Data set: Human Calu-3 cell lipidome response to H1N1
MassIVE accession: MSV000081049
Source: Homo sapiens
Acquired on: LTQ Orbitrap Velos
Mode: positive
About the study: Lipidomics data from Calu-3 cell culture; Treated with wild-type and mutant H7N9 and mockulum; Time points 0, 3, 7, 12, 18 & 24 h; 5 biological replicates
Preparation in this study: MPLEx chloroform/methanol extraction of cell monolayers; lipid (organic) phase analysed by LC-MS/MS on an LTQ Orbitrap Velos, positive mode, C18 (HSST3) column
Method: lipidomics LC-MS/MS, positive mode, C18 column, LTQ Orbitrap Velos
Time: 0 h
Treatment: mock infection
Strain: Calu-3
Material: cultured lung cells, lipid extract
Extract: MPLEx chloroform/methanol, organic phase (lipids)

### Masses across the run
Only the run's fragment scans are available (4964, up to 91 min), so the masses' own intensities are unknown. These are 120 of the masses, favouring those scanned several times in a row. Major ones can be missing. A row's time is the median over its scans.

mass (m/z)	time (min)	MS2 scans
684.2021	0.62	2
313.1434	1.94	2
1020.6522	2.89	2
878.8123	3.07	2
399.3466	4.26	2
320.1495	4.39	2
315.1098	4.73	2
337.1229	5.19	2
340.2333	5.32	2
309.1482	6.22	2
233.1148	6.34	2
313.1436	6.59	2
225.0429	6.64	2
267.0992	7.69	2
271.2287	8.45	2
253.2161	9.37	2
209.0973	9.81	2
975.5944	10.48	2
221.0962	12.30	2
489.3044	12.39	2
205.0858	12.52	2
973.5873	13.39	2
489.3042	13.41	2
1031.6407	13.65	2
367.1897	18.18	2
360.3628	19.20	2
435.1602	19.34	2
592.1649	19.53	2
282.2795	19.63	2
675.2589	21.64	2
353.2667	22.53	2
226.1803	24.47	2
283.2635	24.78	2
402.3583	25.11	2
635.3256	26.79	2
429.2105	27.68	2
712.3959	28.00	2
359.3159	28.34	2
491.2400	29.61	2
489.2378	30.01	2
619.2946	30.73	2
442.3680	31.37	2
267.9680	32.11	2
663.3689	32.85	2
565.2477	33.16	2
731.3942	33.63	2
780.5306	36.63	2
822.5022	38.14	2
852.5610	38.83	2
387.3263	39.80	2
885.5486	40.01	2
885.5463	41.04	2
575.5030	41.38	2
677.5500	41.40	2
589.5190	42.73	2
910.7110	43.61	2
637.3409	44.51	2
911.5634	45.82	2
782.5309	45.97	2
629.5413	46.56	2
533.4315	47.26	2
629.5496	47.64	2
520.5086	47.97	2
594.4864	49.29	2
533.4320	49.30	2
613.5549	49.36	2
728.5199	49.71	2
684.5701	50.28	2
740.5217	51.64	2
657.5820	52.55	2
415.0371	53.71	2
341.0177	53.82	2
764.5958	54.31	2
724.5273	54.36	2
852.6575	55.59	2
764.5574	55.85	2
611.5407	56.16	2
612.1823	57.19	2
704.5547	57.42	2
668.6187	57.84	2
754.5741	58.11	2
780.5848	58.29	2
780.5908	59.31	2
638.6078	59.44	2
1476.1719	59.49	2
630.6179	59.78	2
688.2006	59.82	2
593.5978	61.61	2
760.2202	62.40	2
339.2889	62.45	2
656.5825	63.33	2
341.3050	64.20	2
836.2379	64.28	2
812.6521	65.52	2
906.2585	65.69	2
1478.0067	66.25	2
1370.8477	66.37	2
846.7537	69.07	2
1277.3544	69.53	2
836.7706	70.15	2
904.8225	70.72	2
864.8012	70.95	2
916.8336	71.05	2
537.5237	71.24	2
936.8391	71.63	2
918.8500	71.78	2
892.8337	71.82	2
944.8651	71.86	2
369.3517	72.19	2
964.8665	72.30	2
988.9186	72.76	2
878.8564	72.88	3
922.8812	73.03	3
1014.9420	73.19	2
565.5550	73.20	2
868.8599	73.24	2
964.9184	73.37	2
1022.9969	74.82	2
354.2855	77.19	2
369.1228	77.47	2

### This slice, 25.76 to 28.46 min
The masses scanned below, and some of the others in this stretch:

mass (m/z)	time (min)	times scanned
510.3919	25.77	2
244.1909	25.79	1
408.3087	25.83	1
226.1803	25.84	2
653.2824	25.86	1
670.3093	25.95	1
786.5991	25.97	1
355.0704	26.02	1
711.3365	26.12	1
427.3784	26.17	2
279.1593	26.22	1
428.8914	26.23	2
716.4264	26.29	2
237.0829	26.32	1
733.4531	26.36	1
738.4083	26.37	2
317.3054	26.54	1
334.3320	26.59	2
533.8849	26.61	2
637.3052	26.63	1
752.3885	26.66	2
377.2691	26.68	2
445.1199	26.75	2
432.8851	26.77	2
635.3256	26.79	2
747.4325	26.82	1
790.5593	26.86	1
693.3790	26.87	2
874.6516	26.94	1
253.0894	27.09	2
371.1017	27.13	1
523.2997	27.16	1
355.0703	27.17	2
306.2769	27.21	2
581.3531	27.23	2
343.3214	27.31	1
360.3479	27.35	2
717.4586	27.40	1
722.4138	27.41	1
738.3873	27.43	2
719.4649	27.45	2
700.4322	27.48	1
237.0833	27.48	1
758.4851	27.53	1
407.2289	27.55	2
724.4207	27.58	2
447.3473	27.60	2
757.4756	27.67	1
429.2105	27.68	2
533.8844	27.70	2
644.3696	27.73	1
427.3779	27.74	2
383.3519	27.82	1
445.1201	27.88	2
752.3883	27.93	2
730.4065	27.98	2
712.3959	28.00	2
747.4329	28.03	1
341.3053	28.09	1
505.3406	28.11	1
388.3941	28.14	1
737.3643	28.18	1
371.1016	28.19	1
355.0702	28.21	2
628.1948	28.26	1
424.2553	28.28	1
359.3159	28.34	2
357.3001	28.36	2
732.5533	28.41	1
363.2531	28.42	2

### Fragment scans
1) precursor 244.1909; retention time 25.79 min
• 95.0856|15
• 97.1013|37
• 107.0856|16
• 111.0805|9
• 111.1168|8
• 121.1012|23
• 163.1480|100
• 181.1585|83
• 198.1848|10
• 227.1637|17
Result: The ion is C13H26NO3+. (p = 1.00).
Assigned peaks:
- m/z 95.0856 C7H11+ loss of C6H15NO3
- m/z 97.1013 C7H13+ loss of C6H13NO3
- m/z 107.0856 C8H11+
- m/z 111.0805 C7H11O+ loss of C6H15NO2
- m/z 111.1168 C8H15+ loss of C5H11NO3
- m/z 121.1012 C9H13+
- m/z 163.1480 C12H19+
- m/z 181.1585 C12H21O+ loss of CH5NO2
- m/z 198.1848 C12H24NO+ loss of CH2O2
- m/z 227.1637 C13H23O3+ loss of NH3

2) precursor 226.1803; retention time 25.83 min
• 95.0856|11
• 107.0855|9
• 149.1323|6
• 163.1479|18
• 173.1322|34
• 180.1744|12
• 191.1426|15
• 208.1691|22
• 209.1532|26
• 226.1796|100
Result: The ion is C13H24NO2+. (p = 1.00).
Assigned peaks:
- m/z 95.0856 C7H11+ loss of C6H13NO2
- m/z 107.0855 C8H11+ loss of C5H13NO2
- m/z 149.1323 C11H17+ loss of C2H7NO2
- m/z 163.1479 C12H19+ loss of CH5NO2
- m/z 173.1322 C13H17+ loss of 2 H2O + NH3
- m/z 180.1744 C12H22N+ loss of CH2O2
- m/z 191.1426 C13H19O+ loss of H2O + NH3
- m/z 208.1691 C13H22NO+ loss of H2O
- m/z 209.1532 C13H21O2+ loss of NH3
- m/z 226.1796 precursor

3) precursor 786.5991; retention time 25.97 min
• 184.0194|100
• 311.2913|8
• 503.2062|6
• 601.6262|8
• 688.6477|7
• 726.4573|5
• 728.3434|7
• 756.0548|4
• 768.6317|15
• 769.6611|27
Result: Ion formula probably C44H85NO8P+. A better scan would help confirm this. Much of the strong signal is not assigned to this ion.

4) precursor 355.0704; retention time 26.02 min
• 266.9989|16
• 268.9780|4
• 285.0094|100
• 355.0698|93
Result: Reads as siloxane background ion. (p = 0.95)

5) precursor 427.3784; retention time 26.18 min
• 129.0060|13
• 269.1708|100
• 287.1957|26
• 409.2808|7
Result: The ion is C26H51O4+. A better scan would help confirm this. Much of the strong signal is not assigned to this ion.

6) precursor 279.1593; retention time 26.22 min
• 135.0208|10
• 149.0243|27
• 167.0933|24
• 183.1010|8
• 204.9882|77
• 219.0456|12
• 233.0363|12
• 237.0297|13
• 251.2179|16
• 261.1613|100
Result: The ion is C16H23O4+. A better scan would help confirm this. Much of the strong signal is not assigned to this ion.

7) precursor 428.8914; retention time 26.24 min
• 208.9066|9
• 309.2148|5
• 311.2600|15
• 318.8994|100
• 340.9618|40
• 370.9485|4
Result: The ion is C9H16Cl6O4P+. A better scan would help confirm this.

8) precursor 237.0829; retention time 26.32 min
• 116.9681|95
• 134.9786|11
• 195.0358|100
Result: Reads as inorganic or metal-containing ion. (p = 0.93)

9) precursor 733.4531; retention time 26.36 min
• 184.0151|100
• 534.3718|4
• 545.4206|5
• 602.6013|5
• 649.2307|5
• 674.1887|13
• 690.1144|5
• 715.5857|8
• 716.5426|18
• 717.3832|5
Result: Ion formula probably C41H65O11+. (p = 0.66).
Assigned peaks:
- m/z 545.4206 C34H57O5+ loss of C7H8O6

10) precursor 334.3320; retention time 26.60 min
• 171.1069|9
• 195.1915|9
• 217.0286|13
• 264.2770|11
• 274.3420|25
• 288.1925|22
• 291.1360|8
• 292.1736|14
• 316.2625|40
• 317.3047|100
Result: Ion formula probably C19H44NO3+.

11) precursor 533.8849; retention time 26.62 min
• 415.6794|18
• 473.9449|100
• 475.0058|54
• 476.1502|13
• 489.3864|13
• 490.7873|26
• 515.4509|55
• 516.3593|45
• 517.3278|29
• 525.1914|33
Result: Reads as inorganic or metal-containing ion. A better scan would help confirm this. (p = 0.78)

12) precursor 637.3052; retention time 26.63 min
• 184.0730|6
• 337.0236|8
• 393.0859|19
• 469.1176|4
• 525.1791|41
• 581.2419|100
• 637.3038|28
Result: [M+H]+ of C33H50O8P2; best candidate, uncertain: CC(C)(C)c1ccc(OP2(=O)OCC3(CO2)COP(=O)(Oc2ccc(C(C)(C)C)cc2C(C)(C)C)OC3)c(C(C)(C)C)c1. A better scan would help confirm this. (p = 0.57).
Assigned peaks:
- m/z 337.0236 C11H15O8P2+
- m/z 393.0859 C15H23O8P2+
- m/z 469.1176 C21H27O8P2+ loss of C12H24
- m/z 525.1791 C25H35O8P2+ loss of C8H16
- m/z 581.2419 C29H43O8P2+ loss of C4H8
- m/z 637.3038 precursor
Ranked candidates for C33H50O8P2 [M+H]+:
- CC(C)(C)c1ccc(OP2(=O)OCC3(CO2)COP(=O)(Oc2ccc(C(C)(C)C)cc2C(C)(C)C)OC3)c(C(C)(C)C)c1, p=57%
- something else, p=43%

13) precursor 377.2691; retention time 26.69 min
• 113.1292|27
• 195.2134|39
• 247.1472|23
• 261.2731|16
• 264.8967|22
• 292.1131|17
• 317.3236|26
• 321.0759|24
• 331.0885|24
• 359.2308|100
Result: Ion formula probably C23H37O4+. A better scan would help confirm this.

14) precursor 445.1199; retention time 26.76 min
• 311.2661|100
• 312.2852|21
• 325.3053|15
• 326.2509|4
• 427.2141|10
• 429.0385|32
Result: Reads as siloxane background ion. A better scan would help confirm this. (p = 0.93)

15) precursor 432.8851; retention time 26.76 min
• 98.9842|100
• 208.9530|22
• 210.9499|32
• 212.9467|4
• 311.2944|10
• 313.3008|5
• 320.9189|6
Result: Reads as inorganic or metal-containing ion. (p = 0.80)

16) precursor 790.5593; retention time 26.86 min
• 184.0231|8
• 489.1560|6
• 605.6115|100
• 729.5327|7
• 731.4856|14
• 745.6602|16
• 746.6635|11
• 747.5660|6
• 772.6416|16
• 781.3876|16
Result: Ion formula probably C42H81NO10P+. (p = 0.53).
Assigned peaks:
- m/z 184.0231 C7H6NO5+
- m/z 731.4856 C39H72O10P+ loss of C3H9N

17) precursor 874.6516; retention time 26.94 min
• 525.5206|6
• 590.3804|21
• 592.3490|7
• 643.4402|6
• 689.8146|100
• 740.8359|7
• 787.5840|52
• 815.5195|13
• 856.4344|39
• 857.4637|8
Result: Ion formula probably C48H93NO10P+. A better scan would help confirm this. Much of the strong signal is not assigned to this ion.

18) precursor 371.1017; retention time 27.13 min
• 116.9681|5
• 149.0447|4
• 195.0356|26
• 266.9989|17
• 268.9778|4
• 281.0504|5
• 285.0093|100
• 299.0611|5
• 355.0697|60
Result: Reads as siloxane background ion. (p = 0.95)

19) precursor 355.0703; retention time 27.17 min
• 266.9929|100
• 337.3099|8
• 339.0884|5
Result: Reads as siloxane background ion. A better scan would help confirm this. (p = 0.93)

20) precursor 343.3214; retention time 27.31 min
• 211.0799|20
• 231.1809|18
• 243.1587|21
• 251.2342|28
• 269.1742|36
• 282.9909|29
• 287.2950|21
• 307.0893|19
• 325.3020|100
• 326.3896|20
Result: Ion formula probably C21H43O3+. A better scan would help confirm this. Much of the strong signal is not assigned to this ion.

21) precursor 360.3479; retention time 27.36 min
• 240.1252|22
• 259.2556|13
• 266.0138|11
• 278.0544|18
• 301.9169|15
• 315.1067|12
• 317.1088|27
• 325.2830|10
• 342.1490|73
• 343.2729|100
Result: Ion formula probably C21H46NO3+.

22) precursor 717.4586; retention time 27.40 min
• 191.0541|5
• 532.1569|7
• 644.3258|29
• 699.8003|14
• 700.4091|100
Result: Ion formula probably C42H61N4O6+. A better scan would help confirm this. Much of the strong signal is not assigned to this ion.

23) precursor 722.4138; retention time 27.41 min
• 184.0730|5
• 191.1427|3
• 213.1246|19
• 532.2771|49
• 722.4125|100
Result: [M+Na]+ of C42H57N3O6; best candidate, uncertain: Antioxidant TH-1790, Cc1cc(C(C)(C)C)c(O)c(C)c1Cn1c(=O)n(Cc2c(C)cc(C(C)(C)C)c(O)c2C)c(=O)n(Cc2c(C)cc(C(C)(C)C)c(O)c2C)c1=O. (p = 0.57).
Assigned peaks:
- m/z 191.1427 C13H19O+
- m/z 213.1246 C13H18NaO+
- m/z 532.2771 C29H39N3NaO5+ loss of C13H18O
- m/z 722.4125 precursor
Ranked candidates for C42H57N3O6 [M+Na]+:
- Antioxidant TH-1790, Cc1cc(C(C)(C)C)c(O)c(C)c1Cn1c(=O)n(Cc2c(C)cc(C(C)(C)C)c(O)c2C)c(=O)n(Cc2c(C)cc(C(C)(C)C)c(O)c2C)c1=O, p=57%
- CCc1cc(Cn2c(=O)n(Cc3cc(CC)c(O)c(C(C)(C)C)c3)c(=O)n(Cc3cc(CC)c(O)c(C(C)(C)C)c3)c2=O)cc(C(C)(C)C)c1O, p=4%
- CC(C)c1cc(Cn2c(=O)n(Cc3cc(C(C)C)c(O)c(C(C)C)c3)c(=O)n(Cc3cc(C(C)C)c(O)c(C(C)C)c3)c2=O)cc(C(C)C)c1O, p=4%
- something else, p=35%

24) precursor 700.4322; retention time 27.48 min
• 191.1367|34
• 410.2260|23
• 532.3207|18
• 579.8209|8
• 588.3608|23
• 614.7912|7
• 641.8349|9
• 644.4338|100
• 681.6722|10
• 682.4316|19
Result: Comes out with scan 23, and together they fit one molecule, C42H57N3O6, as [M+Na]+ there and [M+H]+ here. Without that clue: [M+H]+ of C42H57N3O6; a weak lead is Cc1cc(C(C)(C)C)c(O)c(C)c1Cn1c(=O)n(Cc2c(C)cc(C(C)(C)C)c(O)c2C)c(=O)n(Cc2c(C)cc(O)c(C(C)(C)C)c2C)c1=O or something close to it. Another ion of the same compound would help confirm this. (p = 0.50).
Assigned peaks:
- m/z 410.2260 C29H30O2+•
- m/z 532.3207 C34H44O5+•
- m/z 588.3608 C39H46N3O2+
- m/z 644.4338 C41H58NO5+ loss of CN2O

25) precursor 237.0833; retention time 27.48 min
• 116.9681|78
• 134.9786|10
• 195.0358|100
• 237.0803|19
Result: Reads as inorganic or metal-containing ion. (p = 0.93)

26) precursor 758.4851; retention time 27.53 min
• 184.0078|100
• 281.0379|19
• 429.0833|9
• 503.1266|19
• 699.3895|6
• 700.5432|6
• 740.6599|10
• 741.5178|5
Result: Ion formula probably C44H64N5O6+. Another ion of the same compound would help confirm this. Much of the strong signal is not assigned to this ion.

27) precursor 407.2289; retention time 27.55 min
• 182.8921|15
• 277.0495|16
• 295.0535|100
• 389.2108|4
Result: The ion is C20H39O4S2+. A better scan would help confirm this. Much of the strong signal is not assigned to this ion.

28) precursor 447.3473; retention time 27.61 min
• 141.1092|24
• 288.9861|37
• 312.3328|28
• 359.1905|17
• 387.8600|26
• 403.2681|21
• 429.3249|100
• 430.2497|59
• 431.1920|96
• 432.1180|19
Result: Ion formula probably C28H47O4+. A better scan would help confirm this.

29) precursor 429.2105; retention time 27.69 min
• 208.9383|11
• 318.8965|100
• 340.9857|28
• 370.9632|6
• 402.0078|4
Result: The ion is C20H38NaO4S2+. Another ion of the same compound would help confirm this. Much of the strong signal is not assigned to this ion.

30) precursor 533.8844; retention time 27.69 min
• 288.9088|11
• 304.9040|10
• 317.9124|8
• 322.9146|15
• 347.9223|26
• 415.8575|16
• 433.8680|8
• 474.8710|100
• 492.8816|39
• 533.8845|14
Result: Reads as inorganic or metal-containing ion. (p = 0.80)

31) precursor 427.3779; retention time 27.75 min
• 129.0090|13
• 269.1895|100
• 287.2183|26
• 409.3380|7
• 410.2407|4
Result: The ion is C26H51O4+. A better scan would help confirm this. Much of the strong signal is not assigned to this ion.

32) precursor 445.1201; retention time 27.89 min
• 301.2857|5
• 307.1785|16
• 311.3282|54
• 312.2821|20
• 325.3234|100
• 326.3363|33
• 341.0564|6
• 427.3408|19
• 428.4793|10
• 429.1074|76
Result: Reads as siloxane background ion. A better scan would help confirm this. (p = 0.93)

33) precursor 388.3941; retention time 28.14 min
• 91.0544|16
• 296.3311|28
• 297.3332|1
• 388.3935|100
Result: N-Benzyldimethylstearyl ammonium, CCCCCCCCCCCCCCCCCC[N+](C)(C)Cc1ccccc1 or a close isomer (C27H50N, [M]+). (p = 0.97). Likely class: Benzene and substituted derivatives.
Assigned peaks:
- m/z 91.0544 C7H7+
- m/z 296.3311 C20H42N+ loss of C7H8
- m/z 388.3935 precursor

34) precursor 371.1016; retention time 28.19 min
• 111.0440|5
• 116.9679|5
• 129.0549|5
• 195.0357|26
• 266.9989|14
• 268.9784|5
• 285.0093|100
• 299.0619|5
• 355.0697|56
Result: Reads as siloxane background ion. (p = 0.95)

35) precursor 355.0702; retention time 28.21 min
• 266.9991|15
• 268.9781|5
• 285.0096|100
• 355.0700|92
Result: Reads as siloxane background ion. (p = 0.95)

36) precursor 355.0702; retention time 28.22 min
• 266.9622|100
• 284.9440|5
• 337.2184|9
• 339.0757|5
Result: Reads as siloxane background ion. A better scan would help confirm this. (p = 0.93)

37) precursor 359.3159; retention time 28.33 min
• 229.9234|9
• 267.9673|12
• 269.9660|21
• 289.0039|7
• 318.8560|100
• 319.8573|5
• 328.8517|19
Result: The ion is C21H43O4+. A better scan would help confirm this. Much of the strong signal is not assigned to this ion.

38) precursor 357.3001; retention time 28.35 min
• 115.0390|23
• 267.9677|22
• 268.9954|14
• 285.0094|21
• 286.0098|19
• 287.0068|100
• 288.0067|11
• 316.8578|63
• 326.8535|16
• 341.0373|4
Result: The ion is C21H41O4+. A better scan would help confirm this.

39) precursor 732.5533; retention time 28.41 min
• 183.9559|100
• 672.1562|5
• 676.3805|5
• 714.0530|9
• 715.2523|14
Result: Ion formula probably C40H79NO8P+. (p = 0.61) Likely class: Glycerophospholipids.

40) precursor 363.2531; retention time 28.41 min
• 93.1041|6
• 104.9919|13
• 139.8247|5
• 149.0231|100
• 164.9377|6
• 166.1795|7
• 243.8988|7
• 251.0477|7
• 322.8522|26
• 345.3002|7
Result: [M+H]+ of C22H34O4; a weak lead is Diheptyl phthalate, CCCCCCCOC(=O)c1ccccc1C(=O)OCCCCCCC or something close to it. (p = 0.56). Likely class: Benzene and substituted derivatives. A better scan would help confirm this.
Assigned peaks:
- m/z 149.0231 C8H5O3+
Ranked candidates for C22H34O4 [M+H]+:
- Diheptyl phthalate, CCCCCCCOC(=O)c1ccccc1C(=O)OCCCCCCC, p=18%
- Diisoheptyl phthalate, CC(C)CCCCOC(=O)c1ccccc1C(=O)OCCCCC(C)C, p=6%
- 2-tetradecoxycarbonylbenzoic acid, CCCCCCCCCCCCCCOC(=O)c1ccccc1C(=O)O, p=3%
- diheptan-3-yl benzene-1,2-dicarboxylate, CCCCC(CC)OC(=O)c1ccccc1C(=O)OC(CC)CCCC, p=3%
- 2-(12-methyltridecoxycarbonyl)benzoic acid, CC(C)CCCCCCCCCCCOC(=O)c1ccccc1C(=O)O, p=3%
- something else, p=67%

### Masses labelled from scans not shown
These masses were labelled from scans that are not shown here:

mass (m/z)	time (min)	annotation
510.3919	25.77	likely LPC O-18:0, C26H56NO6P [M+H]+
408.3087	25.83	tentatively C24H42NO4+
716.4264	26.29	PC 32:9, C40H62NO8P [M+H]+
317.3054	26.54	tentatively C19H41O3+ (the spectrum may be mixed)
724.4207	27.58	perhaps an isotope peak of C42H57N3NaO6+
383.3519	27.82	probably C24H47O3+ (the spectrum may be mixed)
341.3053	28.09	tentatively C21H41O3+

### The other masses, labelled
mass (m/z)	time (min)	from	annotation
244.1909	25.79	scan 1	C13H26NO3+
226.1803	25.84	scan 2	C13H24NO2+
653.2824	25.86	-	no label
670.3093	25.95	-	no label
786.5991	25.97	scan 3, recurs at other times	tentatively C44H85NO8P+ (the spectrum may be mixed) (perhaps background, or a peak's tail)
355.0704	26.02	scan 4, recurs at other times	probably a siloxane background ion (perhaps background, or a peak's tail)
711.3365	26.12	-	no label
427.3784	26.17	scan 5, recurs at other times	probably C26H51O4+ (the spectrum may be mixed) (perhaps background, or a peak's tail)
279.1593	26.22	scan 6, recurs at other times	probably C16H23O4+ (the spectrum may be mixed) (perhaps background, or a peak's tail)
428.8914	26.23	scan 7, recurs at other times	probably C9H16Cl6O4P+ (perhaps background, or a peak's tail)
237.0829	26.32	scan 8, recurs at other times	probably an inorganic or metal-containing ion (perhaps background, or a peak's tail)
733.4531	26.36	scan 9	tentatively C41H65O11+
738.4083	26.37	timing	probably [M+Na]+ of the molecule that gives 716.4264 (PC 32:9)
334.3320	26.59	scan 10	tentatively C19H44NO3+
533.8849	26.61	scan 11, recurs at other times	probably an inorganic or metal-containing ion (perhaps background, or a peak's tail)
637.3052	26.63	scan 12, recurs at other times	tentatively CC(C)(C)c1ccc(OP2(=O)OCC3(CO2)COP(=O)(Oc2ccc(C(C)(C)C)cc2C(C)(C)C)OC3)c(C(C)(C)C)c1, C33H50O8P2 [M+H]+, usually a lab contaminant (perhaps background, or a peak's tail)
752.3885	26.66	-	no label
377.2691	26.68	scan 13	tentatively C23H37O4+
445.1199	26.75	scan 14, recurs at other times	probably a siloxane background ion (perhaps background, or a peak's tail)
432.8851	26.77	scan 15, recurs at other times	probably an inorganic or metal-containing ion (perhaps background, or a peak's tail)
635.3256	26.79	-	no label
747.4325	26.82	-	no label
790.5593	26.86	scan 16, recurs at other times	tentatively C42H81NO10P+ (perhaps background, or a peak's tail)
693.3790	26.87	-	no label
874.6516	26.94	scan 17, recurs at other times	tentatively C48H93NO10P+ (the spectrum may be mixed) (perhaps background, or a peak's tail)
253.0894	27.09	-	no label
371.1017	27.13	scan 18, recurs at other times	probably a siloxane background ion (perhaps background, or a peak's tail)
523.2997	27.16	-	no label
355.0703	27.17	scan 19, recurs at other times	probably a siloxane background ion (perhaps background, or a peak's tail)
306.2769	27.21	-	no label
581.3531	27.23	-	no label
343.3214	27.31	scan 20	tentatively C21H43O3+ (the spectrum may be mixed)
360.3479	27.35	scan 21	tentatively C21H46NO3+
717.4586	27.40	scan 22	tentatively C42H61N4O6+ (the spectrum may be mixed)
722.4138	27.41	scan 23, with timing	tentatively Antioxidant TH-1790, C42H57N3O6 [M+Na]+, usually a lab contaminant, though it may just be [M+Na]+ of the molecule that gives 700.4322 (C42H57N3O6), usually a lab contaminant
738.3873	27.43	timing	probably [M+K]+ of the molecule that gives 700.4322 (C42H57N3O6), usually a lab contaminant
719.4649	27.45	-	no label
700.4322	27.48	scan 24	tentatively Cc1cc(C(C)(C)C)c(O)c(C)c1Cn1c(=O)n(Cc2c(C)cc(C(C)(C)C)c(O)c2C)c(=O)n(Cc2c(C)cc(O)c(C(C)(C)C)c2C)c1=O or an isomer, C42H57N3O6 [M+H]+, usually a lab contaminant
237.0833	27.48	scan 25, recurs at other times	probably an inorganic or metal-containing ion (perhaps background, or a peak's tail)
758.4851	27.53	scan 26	tentatively C44H64N5O6+ (the spectrum may be mixed)
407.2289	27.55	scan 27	probably C20H39O4S2+ (the spectrum may be mixed)
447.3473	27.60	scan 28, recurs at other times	tentatively C28H47O4+ (perhaps background, or a peak's tail)
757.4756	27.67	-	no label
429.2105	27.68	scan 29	probably C20H38NaO4S2+ (the spectrum may be mixed)
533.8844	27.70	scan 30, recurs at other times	probably an inorganic or metal-containing ion (perhaps background, or a peak's tail)
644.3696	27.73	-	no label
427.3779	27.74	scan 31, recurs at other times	probably C26H51O4+ (the spectrum may be mixed) (perhaps background, or a peak's tail)
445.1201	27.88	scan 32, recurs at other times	probably a siloxane background ion (perhaps background, or a peak's tail)
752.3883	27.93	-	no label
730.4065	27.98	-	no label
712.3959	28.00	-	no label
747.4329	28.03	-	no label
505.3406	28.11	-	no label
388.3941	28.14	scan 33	N-Benzyldimethylstearyl ammonium or an isomer, C27H50N [M]+, usually a lab contaminant
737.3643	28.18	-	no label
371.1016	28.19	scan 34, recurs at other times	probably a siloxane background ion (perhaps background, or a peak's tail)
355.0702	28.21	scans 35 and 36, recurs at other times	probably a siloxane background ion (perhaps background, or a peak's tail)
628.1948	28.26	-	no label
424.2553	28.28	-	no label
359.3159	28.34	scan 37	probably C21H43O4+ (the spectrum may be mixed)
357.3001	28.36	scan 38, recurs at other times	probably C21H41O4+ (perhaps background, or a peak's tail)
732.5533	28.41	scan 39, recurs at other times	tentatively C40H79NO8P+ (perhaps background, or a peak's tail)
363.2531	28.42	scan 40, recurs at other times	tentatively Diheptyl phthalate or an isomer, C22H34O4 [M+H]+, usually a lab contaminant (perhaps background, or a peak's tail)

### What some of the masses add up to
- At 26.29 min, 2 masses probably come from one molecule, PC 32:9 (C40H62NO8P): 716.4264 [M+H]+ and 738.4083 [M+Na]+.
- At 27.48 min, 2 masses probably come from one molecule, tentatively Cc1cc(C(C)(C)C)c(O)c(C)c1Cn1c(=O)n(Cc2c(C)cc(C(C)(C)C)c(O)c2C)c(=O)n(Cc2c(C)cc(O)c(C(C)(C)C)c2C)c1=O or an isomer (C42H57N3O6), usually a lab contaminant: 700.4322 [M+H]+ and 738.3873 [M+K]+.